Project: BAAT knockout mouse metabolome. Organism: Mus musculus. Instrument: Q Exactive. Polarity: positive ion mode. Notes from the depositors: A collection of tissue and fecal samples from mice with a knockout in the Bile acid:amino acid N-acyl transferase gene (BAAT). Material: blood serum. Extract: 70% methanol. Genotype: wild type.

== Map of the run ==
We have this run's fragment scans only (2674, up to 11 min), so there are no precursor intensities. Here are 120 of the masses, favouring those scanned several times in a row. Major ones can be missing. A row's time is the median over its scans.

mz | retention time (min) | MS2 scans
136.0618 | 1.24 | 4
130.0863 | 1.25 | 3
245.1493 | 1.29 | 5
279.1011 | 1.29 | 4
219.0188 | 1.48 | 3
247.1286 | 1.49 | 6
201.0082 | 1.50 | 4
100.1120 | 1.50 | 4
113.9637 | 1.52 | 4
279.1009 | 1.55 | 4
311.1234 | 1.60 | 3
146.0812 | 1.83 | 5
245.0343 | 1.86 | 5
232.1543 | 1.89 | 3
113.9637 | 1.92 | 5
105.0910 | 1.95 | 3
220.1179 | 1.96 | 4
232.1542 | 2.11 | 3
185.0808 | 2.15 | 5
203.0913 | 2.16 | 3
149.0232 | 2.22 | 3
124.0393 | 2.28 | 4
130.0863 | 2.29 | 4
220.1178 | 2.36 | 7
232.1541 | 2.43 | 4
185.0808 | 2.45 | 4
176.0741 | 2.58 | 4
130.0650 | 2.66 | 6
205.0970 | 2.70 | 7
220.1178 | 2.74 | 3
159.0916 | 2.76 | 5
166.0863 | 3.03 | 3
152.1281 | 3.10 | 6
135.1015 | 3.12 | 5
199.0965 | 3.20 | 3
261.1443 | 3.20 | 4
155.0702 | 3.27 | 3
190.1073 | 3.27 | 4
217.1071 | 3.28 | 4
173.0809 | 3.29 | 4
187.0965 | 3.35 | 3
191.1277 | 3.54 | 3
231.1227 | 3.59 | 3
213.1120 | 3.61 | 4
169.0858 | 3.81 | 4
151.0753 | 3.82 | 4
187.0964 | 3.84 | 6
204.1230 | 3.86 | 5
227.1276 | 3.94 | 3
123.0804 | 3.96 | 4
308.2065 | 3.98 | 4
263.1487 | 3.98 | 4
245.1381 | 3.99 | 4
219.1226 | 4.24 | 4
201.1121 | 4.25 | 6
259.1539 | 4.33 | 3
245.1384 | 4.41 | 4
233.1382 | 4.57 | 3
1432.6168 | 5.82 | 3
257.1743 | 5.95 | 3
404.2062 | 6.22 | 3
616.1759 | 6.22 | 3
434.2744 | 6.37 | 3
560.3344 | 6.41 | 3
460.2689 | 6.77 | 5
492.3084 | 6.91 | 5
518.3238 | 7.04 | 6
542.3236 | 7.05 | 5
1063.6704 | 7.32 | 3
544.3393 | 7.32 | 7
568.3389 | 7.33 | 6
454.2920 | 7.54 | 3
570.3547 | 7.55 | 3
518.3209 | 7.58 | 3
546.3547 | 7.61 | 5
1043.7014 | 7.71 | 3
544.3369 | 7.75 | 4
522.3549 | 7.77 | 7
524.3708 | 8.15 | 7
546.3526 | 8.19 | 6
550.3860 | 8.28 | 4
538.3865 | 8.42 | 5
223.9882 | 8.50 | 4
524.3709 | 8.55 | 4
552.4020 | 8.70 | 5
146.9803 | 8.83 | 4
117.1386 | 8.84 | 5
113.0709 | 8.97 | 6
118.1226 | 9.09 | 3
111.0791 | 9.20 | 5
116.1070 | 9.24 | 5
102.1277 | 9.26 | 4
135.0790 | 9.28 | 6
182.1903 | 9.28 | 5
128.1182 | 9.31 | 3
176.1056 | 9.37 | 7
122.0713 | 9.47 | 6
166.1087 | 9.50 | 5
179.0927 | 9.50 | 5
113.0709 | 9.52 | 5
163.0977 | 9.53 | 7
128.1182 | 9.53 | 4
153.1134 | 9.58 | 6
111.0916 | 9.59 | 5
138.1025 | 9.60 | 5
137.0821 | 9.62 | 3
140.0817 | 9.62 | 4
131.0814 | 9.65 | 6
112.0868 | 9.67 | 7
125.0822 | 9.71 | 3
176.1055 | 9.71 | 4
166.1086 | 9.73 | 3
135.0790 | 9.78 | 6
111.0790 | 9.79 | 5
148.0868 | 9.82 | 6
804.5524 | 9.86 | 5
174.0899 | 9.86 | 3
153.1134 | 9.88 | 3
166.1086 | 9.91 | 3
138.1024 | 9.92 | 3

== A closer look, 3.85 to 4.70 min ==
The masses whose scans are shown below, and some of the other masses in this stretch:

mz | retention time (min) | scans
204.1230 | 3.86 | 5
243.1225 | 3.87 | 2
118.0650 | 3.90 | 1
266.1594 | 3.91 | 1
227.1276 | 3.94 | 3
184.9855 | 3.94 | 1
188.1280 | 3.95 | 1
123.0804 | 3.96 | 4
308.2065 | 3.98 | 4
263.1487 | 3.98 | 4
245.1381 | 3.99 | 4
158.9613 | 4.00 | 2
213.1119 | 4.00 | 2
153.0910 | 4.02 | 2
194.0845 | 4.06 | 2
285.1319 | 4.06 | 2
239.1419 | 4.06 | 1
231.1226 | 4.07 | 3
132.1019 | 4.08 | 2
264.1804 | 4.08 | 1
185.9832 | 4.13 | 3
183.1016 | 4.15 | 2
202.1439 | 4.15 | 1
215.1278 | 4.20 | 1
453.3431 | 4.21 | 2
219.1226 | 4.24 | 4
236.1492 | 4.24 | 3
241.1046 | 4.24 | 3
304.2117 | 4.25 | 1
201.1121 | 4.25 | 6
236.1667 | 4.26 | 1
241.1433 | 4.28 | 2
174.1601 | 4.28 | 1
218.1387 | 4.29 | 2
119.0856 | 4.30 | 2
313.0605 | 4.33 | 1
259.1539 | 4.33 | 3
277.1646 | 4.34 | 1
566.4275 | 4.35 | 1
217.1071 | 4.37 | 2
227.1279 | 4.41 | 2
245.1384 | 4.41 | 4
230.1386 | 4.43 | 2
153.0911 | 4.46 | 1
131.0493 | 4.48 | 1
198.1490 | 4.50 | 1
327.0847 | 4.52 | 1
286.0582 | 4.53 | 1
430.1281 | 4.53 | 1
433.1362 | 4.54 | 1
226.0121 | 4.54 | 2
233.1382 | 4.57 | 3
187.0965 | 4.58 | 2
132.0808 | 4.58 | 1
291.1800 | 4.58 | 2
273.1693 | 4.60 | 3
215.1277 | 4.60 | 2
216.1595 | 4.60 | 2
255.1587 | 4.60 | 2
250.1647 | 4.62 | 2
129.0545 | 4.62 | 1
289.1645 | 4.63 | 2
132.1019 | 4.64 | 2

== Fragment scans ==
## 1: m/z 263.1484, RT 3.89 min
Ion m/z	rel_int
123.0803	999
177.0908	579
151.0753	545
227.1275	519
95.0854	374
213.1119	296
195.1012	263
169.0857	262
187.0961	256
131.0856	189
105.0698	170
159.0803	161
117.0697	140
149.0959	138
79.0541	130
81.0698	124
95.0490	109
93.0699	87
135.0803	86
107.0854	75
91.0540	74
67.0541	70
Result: C12H23O6+; most likely C12H22O6 as [M+H]+. No structure assigned. Confidence 0.90.
Annotated peaks:
67.0541 = C5H7+ (C7H16O6 lost)
79.0541 = C6H7+
81.0698 = C6H9+ (C6H14O6 lost)
91.0540 = C7H7+
93.0699 = C7H9+
95.0490 = C6H7O+
95.0854 = C7H11+ (C5H12O6 lost)
105.0698 = C8H9+
107.0854 = C8H11+
117.0697 = C9H9+
123.0803 = C8H11O+
131.0856 = C10H11+
135.0803 = C9H11O+
149.0959 = C10H13O+
151.0753 = C9H11O2+
159.0803 = C11H11O+
169.0857 = C9H13O3+
177.0908 = C11H13O2+
187.0961 = C9H15O4+ (C3H8O2 lost)
195.1012 = C11H15O3+
213.1119 = C11H17O4+
227.1275 = C12H19O4+ (2 H2O lost)

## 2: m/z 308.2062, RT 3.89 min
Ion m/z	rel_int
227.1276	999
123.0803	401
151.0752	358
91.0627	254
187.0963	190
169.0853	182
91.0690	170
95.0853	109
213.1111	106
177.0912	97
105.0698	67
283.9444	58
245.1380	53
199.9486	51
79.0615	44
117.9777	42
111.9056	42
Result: The ion is C14H30NO6+. Confidence 0.98.
Annotated peaks:
95.0853 = C7H11+
105.0698 = C8H9+
123.0803 = C8H11O+
151.0752 = C9H11O2+
169.0853 = C9H13O3+
177.0912 = C11H13O2+
213.1111 = C11H17O4+
227.1276 = C12H19O4+
245.1380 = C12H21O5+

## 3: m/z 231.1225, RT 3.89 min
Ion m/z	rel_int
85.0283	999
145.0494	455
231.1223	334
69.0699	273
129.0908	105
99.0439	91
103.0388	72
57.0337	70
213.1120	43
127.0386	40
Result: C11H19O5+; most likely C11H18O5 as [M+H]+. No structure assigned. Confidence 0.71.
Annotated peaks:
57.0337 = C3H5O+ (C8H14O4 lost)
69.0699 = C5H9+ (C6H10O5 lost)
85.0283 = C4H5O2+ (C7H14O3 lost)
99.0439 = C5H7O2+ (C6H12O3 lost)
103.0388 = C4H7O3+ (C7H12O2 lost)
127.0386 = C6H7O3+ (C5H12O2 lost)
129.0908 = C7H13O2+ (C4H6O3 lost)
145.0494 = C6H9O4+ (C5H10O lost)
213.1120 = C11H17O4+ (H2O lost)
231.1223 = C11H19O5+ precursor

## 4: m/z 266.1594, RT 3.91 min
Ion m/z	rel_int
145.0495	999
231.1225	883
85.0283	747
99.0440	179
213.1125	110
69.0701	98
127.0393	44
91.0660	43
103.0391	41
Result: C11H24NO6+; most likely C11H20O6 as [M+NH4]+. No structure assigned. Confidence 0.98.
Annotated peaks:
69.0701 = C5H9+ (C6H15NO6 lost)
85.0283 = C4H5O2+
99.0440 = C5H7O2+
103.0391 = C4H7O3+ (C7H17NO3 lost)
127.0393 = C6H7O3+
145.0495 = C6H9O4+
213.1125 = C11H17O4+ (2 H2O + NH3 lost)
231.1225 = C11H19O5+ (H2O + NH3 lost)

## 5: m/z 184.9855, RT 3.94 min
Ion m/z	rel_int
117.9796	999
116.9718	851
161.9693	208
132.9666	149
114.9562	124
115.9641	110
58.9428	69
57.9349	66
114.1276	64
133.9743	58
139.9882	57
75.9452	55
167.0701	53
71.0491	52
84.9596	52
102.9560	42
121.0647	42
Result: Likely inorganic or metal-containing ion. Confidence 0.80.

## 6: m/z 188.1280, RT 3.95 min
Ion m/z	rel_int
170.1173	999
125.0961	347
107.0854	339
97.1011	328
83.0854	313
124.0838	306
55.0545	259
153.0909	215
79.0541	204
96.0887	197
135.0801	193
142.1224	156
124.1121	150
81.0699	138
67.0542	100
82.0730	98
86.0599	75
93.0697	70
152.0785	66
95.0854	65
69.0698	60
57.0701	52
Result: The ion is C9H18NO3+. Confidence 1.00.
Annotated peaks:
55.0545 = C4H7+ (C5H11NO3 lost)
57.0701 = C4H9+ (C5H9NO3 lost)
67.0542 = C5H7+ (C4H11NO3 lost)
69.0698 = C5H9+ (C4H9NO3 lost)
79.0541 = C6H7+
81.0699 = C6H9+ (C3H9NO3 lost)
83.0854 = C6H11+ (C3H7NO3 lost)
86.0599 = C4H8NO+ (C5H10O2 lost)
93.0697 = C7H9+
95.0854 = C7H11+ (C2H7NO3 lost)
97.1011 = C7H13+ (C2H5NO3 lost)
107.0854 = C8H11+
124.1121 = C8H14N+ (CH2O2 + H2O lost)
125.0961 = C8H13O+ (CH5NO2 lost)
135.0801 = C9H11O+ (2 H2O + NH3 lost)
142.1224 = C8H16NO+ (CH2O2 lost)
153.0909 = C9H13O2+ (H2O + NH3 lost)
170.1173 = C9H16NO2+ (H2O lost)

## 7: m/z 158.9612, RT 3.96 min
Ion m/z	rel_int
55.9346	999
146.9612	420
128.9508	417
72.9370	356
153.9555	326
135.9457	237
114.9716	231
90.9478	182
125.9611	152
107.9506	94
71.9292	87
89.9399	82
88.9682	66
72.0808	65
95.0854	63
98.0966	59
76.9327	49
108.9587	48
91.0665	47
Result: Likely inorganic or metal-containing ion. Confidence 0.80.

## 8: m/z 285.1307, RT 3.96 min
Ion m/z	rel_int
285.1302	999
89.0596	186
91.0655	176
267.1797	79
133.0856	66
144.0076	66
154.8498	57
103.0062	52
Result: The ion is C12H22NaO6+. Another ion of the same compound would help confirm this.

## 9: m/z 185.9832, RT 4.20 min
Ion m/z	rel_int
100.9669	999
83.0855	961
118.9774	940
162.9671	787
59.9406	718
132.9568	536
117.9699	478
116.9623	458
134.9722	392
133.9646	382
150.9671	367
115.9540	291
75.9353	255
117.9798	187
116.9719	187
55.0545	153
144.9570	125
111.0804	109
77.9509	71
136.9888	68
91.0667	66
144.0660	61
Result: Likely inorganic or metal-containing ion. Confidence 0.80.

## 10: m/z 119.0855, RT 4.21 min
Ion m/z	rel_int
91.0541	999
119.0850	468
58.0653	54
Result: The ion is C9H11+. A better scan would help confirm this. Confidence 0.98.
Annotated peaks:
91.0541 = C7H7+ (C2H4 lost)
119.0850 = C9H11+ precursor

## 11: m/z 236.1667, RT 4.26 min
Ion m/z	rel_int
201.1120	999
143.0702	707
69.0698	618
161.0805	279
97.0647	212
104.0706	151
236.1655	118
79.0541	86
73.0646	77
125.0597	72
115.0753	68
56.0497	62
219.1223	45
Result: By mass alone: 104.0706 C4H10NO2+, 73.0646 C4H9O+, 56.0497 C3H6N+. Formula: undetermined. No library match.

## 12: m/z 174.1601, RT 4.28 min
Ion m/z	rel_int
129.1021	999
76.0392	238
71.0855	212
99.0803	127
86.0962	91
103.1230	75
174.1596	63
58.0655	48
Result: Ion formula probably C8H20N3O+. Confidence 0.73.
Annotated peaks:
58.0655 = C3H8N+ (C5H12N2O lost)
71.0855 = C5H11+ (C3H9N3O lost)
86.0962 = C5H12N+ (C3H8N2O lost)
99.0803 = C6H11O+ (C2H9N3 lost)
103.1230 = C5H15N2+ (C3H5NO lost)
129.1021 = C6H13N2O+ (C2H7N lost)
174.1596 = C8H20N3O+ precursor

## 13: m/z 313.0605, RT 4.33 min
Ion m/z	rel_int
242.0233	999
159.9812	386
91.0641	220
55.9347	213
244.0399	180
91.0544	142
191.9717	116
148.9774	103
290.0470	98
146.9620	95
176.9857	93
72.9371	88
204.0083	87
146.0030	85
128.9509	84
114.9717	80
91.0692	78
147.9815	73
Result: Likely inorganic or metal-containing ion. Confidence 0.80.

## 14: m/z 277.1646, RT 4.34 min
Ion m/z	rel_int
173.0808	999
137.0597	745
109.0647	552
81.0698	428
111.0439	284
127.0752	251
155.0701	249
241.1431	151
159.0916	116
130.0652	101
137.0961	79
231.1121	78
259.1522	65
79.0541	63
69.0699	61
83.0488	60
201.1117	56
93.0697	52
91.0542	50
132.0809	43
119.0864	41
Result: Ion formula probably C13H25O6+. Another ion of the same compound would help confirm this. Confidence 0.89.
Annotated peaks:
69.0699 = C5H9+
79.0541 = C6H7+
81.0698 = C6H9+ (C7H16O6 lost)
83.0488 = C5H7O+ (C8H18O5 lost)
91.0542 = C7H7+
93.0697 = C7H9+
109.0647 = C7H9O+
111.0439 = C6H7O2+
127.0752 = C7H11O2+ (C6H14O4 lost)
137.0597 = C8H9O2+
137.0961 = C9H13O+
173.0808 = C8H13O4+ (C5H12O2 lost)
201.1117 = C10H17O4+ (C3H8O2 lost)
241.1431 = C13H21O4+ (2 H2O lost)

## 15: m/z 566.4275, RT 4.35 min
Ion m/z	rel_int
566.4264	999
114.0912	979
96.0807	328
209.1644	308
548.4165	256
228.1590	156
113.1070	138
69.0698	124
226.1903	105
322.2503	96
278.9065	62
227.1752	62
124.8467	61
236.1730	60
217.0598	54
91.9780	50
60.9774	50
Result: Ion formula probably C30H56N5O5+. Confidence 0.59. Likely class: Lactams.
Chance of each structure for C30H55N5O5 [M+H]+:
O=C1CCCCCNC(=O)CCCCCNC(=O)CCCCCNC(=O)CCCCCNC(=O)CCCCCN1, p=0.48
none of these, p=0.52
Annotated peaks:
69.0698 = C5H9+
96.0807 = C6H10N+
113.1070 = C6H13N2+
114.0912 = C6H12NO+
209.1644 = C12H21N2O+
217.0598 = C11H9N2O3+
226.1903 = C12H24N3O+
227.1752 = C12H23N2O2+
228.1590 = C12H22NO3+
548.4165 = C30H54N5O4+ (H2O lost)
566.4264 = C30H56N5O5+ precursor

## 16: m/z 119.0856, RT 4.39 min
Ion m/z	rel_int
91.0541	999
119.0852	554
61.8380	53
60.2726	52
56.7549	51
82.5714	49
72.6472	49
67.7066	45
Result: The ion is C9H11+. A better scan would help confirm this. Confidence 0.98.
Annotated peaks:
91.0541 = C7H7+ (C2H4 lost)
119.0852 = C9H11+ precursor

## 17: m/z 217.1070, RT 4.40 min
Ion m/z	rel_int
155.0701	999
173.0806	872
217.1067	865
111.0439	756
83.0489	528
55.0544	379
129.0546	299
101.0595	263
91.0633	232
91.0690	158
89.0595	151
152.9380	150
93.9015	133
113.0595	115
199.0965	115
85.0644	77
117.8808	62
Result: [M+H]+ of C10H16O5; best candidate, uncertain: Lactone G (AA-DEG), O=C1CCCCC(=O)OCCOCCO1. Confidence 0.60.
Chance of each structure for C10H16O5 [M+H]+:
Lactone G (AA-DEG), O=C1CCCCC(=O)OCCOCCO1, p=0.60
none of these, p=0.40
Annotated peaks:
55.0544 = C4H7+ (C6H10O5 lost)
83.0489 = C5H7O+ (C5H10O4 lost)
85.0644 = C5H9O+ (C5H8O4 lost)
89.0595 = C4H9O2+ (C6H8O3 lost)
101.0595 = C5H9O2+ (C5H8O3 lost)
111.0439 = C6H7O2+ (C4H10O3 lost)
113.0595 = C6H9O2+ (C4H8O3 lost)
129.0546 = C6H9O3+ (C4H8O2 lost)
155.0701 = C8H11O3+ (C2H6O2 lost)
173.0806 = C8H13O4+ (C2H4O lost)
199.0965 = C10H15O4+ (H2O lost)
217.1067 = C10H17O5+ precursor

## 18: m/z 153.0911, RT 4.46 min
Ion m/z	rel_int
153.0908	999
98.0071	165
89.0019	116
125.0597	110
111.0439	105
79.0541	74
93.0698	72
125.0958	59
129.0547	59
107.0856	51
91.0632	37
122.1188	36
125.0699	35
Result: The ion is C9H13O2+. Confidence 0.98.
Annotated peaks:
79.0541 = C6H7+ (C3H6O2 lost)
93.0698 = C7H9+ (C2H4O2 lost)
107.0856 = C8H11+ (CH2O2 lost)
111.0439 = C6H7O2+ (C3H6 lost)
125.0597 = C7H9O2+ (C2H4 lost)
125.0958 = C8H13O+ (CO lost)
153.0908 = C9H13O2+ precursor

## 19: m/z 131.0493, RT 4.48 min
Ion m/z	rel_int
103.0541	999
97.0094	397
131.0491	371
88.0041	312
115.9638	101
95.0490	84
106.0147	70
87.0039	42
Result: [M+H-H2O]+ of C9H8O2; best candidate, uncertain: Cinnamic acid, O=C(O)C=Cc1ccccc1. Confidence 0.68.
Chance of each structure for C9H8O2 [M+H-H2O]+:
Cinnamic acid, O=C(O)C=Cc1ccccc1, p=0.68
none of these, p=0.32
Annotated peaks:
103.0541 = C8H7+ (CO lost)
131.0491 = C9H7O+ precursor

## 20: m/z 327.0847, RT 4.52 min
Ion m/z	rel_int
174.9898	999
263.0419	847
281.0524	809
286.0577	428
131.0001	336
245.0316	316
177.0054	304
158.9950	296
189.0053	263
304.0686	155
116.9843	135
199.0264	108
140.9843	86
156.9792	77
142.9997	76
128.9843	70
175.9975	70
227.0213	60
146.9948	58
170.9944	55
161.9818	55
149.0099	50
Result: Reads as nickel adduct ion (NiC13H21N2O4+). Confidence 0.56.

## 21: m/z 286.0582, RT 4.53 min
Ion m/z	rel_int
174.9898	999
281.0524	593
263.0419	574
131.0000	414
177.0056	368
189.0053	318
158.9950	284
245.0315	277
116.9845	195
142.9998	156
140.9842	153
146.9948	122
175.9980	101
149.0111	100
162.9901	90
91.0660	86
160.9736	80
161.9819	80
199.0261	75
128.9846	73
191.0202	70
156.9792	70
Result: Reads as nickel adduct ion (NiC11H18NO4+). Confidence 0.62.

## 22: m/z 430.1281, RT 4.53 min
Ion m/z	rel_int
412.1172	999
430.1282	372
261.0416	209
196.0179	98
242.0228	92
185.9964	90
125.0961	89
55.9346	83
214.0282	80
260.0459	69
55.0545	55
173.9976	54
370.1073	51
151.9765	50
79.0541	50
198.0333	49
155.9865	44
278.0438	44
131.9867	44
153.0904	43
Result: Precursor loses H2O to 412.1172. By mass alone: 125.0961 C8H13O+, 55.0545 C4H7+. Tentative formulas, best first: C17H24N3O8S+, score 0.40. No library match.

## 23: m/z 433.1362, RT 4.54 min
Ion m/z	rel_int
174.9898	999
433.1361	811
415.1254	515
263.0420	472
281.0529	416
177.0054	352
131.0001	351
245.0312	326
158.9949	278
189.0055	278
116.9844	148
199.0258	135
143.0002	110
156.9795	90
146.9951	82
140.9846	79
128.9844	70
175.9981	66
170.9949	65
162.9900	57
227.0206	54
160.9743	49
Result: Ion formula probably C22H22N2NaO6+. Another ion of the same compound would help confirm this. Confidence 0.65.
Annotated peaks:
263.0420 = C13H8N2NaO3+ (C9H14O3 lost)
281.0529 = C13H10N2NaO4+ (C9H12O2 lost)
415.1254 = C22H20N2NaO5+ (H2O lost)
433.1361 = C22H22N2NaO6+ precursor

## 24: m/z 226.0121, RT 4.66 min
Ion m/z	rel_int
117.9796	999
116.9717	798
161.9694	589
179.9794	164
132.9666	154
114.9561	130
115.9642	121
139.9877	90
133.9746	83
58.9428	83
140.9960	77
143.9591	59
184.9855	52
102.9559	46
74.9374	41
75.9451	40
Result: Likely inorganic or metal-containing ion. Confidence 0.80.

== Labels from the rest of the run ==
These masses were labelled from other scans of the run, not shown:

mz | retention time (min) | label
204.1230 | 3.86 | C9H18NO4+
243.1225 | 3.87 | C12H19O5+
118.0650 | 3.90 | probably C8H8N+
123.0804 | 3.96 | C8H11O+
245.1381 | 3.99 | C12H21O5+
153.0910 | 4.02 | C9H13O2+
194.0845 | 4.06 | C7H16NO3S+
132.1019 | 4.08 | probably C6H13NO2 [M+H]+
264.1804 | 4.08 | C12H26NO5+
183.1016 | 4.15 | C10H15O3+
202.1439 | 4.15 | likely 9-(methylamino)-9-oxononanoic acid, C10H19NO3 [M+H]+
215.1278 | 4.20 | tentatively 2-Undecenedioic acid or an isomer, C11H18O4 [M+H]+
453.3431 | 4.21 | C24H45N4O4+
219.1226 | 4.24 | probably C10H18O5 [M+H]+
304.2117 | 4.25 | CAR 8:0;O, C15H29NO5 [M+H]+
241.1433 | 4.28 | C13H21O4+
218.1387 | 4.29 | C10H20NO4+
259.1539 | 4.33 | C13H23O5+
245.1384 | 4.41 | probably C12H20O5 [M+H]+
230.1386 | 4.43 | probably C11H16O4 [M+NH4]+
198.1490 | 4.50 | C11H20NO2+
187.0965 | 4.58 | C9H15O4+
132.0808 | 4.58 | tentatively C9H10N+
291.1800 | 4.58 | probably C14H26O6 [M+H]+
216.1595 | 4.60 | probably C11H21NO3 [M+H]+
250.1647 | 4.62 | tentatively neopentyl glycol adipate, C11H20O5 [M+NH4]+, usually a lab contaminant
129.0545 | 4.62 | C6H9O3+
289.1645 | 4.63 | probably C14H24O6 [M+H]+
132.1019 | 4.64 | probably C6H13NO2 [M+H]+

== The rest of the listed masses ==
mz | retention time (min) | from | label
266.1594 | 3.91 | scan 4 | probably C11H20O6 [M+NH4]+
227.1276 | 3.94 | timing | probably [M+H-2H2O]+ of the molecule that gives 263.1487 (C12H22O6)
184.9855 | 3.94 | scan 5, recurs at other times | probably an inorganic or metal-containing ion (perhaps background, or a peak's tail)
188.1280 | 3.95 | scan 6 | C9H18NO3+
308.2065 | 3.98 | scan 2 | C14H30NO6+
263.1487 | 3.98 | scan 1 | probably C12H22O6 [M+H]+
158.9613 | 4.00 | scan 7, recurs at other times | probably an inorganic or metal-containing ion (perhaps background, or a peak's tail)
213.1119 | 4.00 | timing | probably [M+H-H2O]+ of the molecule that gives 231.1226 (C11H18O5)
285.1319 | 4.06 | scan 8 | probably C12H22NaO6+
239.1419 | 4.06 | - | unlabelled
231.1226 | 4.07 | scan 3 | probably C11H18O5 [M+H]+
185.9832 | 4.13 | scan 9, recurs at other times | probably an inorganic or metal-containing ion (perhaps background, or a peak's tail)
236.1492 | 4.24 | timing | probably [M+NH4]+ of the molecule that gives 219.1226 (C10H18O5)
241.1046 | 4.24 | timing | probably [M+Na]+ of the molecule that gives 219.1226 (C10H18O5)
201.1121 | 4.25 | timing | probably [M+H-H2O]+ of the molecule that gives 219.1226 (C10H18O5)
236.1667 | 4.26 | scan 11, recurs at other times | unlabelled (perhaps background, or a peak's tail)
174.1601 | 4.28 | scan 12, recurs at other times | tentatively C8H20N3O+ (perhaps background, or a peak's tail)
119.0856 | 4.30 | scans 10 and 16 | probably C9H11+
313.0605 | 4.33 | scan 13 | probably an inorganic or metal-containing ion
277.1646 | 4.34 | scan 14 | tentatively C13H25O6+
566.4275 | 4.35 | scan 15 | tentatively C30H56N5O5+
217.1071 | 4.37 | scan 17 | tentatively Lactone G (AA-DEG), C10H16O5 [M+H]+, usually a lab contaminant
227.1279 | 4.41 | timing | probably [M+H-H2O]+ of the molecule that gives 245.1384 (C12H20O5)
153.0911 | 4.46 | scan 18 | C9H13O2+
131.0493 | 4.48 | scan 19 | tentatively Cinnamic acid, C9H8O2 [M+H-H2O]+
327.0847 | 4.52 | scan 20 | probably a nickel adduct ion
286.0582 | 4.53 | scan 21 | probably a nickel adduct ion
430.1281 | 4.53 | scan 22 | unlabelled
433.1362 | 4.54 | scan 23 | tentatively C22H22N2NaO6+
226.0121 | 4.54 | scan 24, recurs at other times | probably an inorganic or metal-containing ion (perhaps background, or a peak's tail)
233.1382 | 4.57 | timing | probably [M+H]+ of the molecule that gives 250.1647 (tentatively neopentyl glycol adipate), usually a lab contaminant
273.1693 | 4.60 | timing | probably [M+H-H2O]+ of the molecule that gives 291.1800 (C14H26O6)
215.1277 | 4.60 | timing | probably [M+H-H2O]+ of the molecule that gives 250.1647 (tentatively neopentyl glycol adipate), usually a lab contaminant
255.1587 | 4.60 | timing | probably [M+H-2H2O]+ of the molecule that gives 291.1800 (C14H26O6)

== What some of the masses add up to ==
- At 3.98 min, 2 masses probably come from one molecule, C12H22O6: 263.1487 [M+H]+ and 227.1276 [M+H-2H2O]+.
- At 4.07 min, 2 masses probably come from one molecule, C11H18O5: 231.1226 [M+H]+ and 213.1119 [M+H-H2O]+.
- At 4.24 min, 4 masses probably come from one molecule, C10H18O5: 219.1226 [M+H]+, 241.1046 [M+Na]+, 236.1492 [M+NH4]+ and 201.1121 [M+H-H2O]+.
- At 4.41 min, 2 masses probably come from one molecule, C12H20O5: 245.1384 [M+H]+ and 227.1279 [M+H-H2O]+.
- At 4.58 min, 3 masses probably come from one molecule, C14H26O6: 291.1800 [M+H]+, 273.1693 [M+H-H2O]+ and 255.1587 [M+H-2H2O]+.
- At 4.62 min, 3 masses probably come from one molecule, tentatively neopentyl glycol adipate (C11H20O5), usually a lab contaminant: 250.1647 [M+NH4]+, 233.1382 [M+H]+ and 215.1277 [M+H-H2O]+.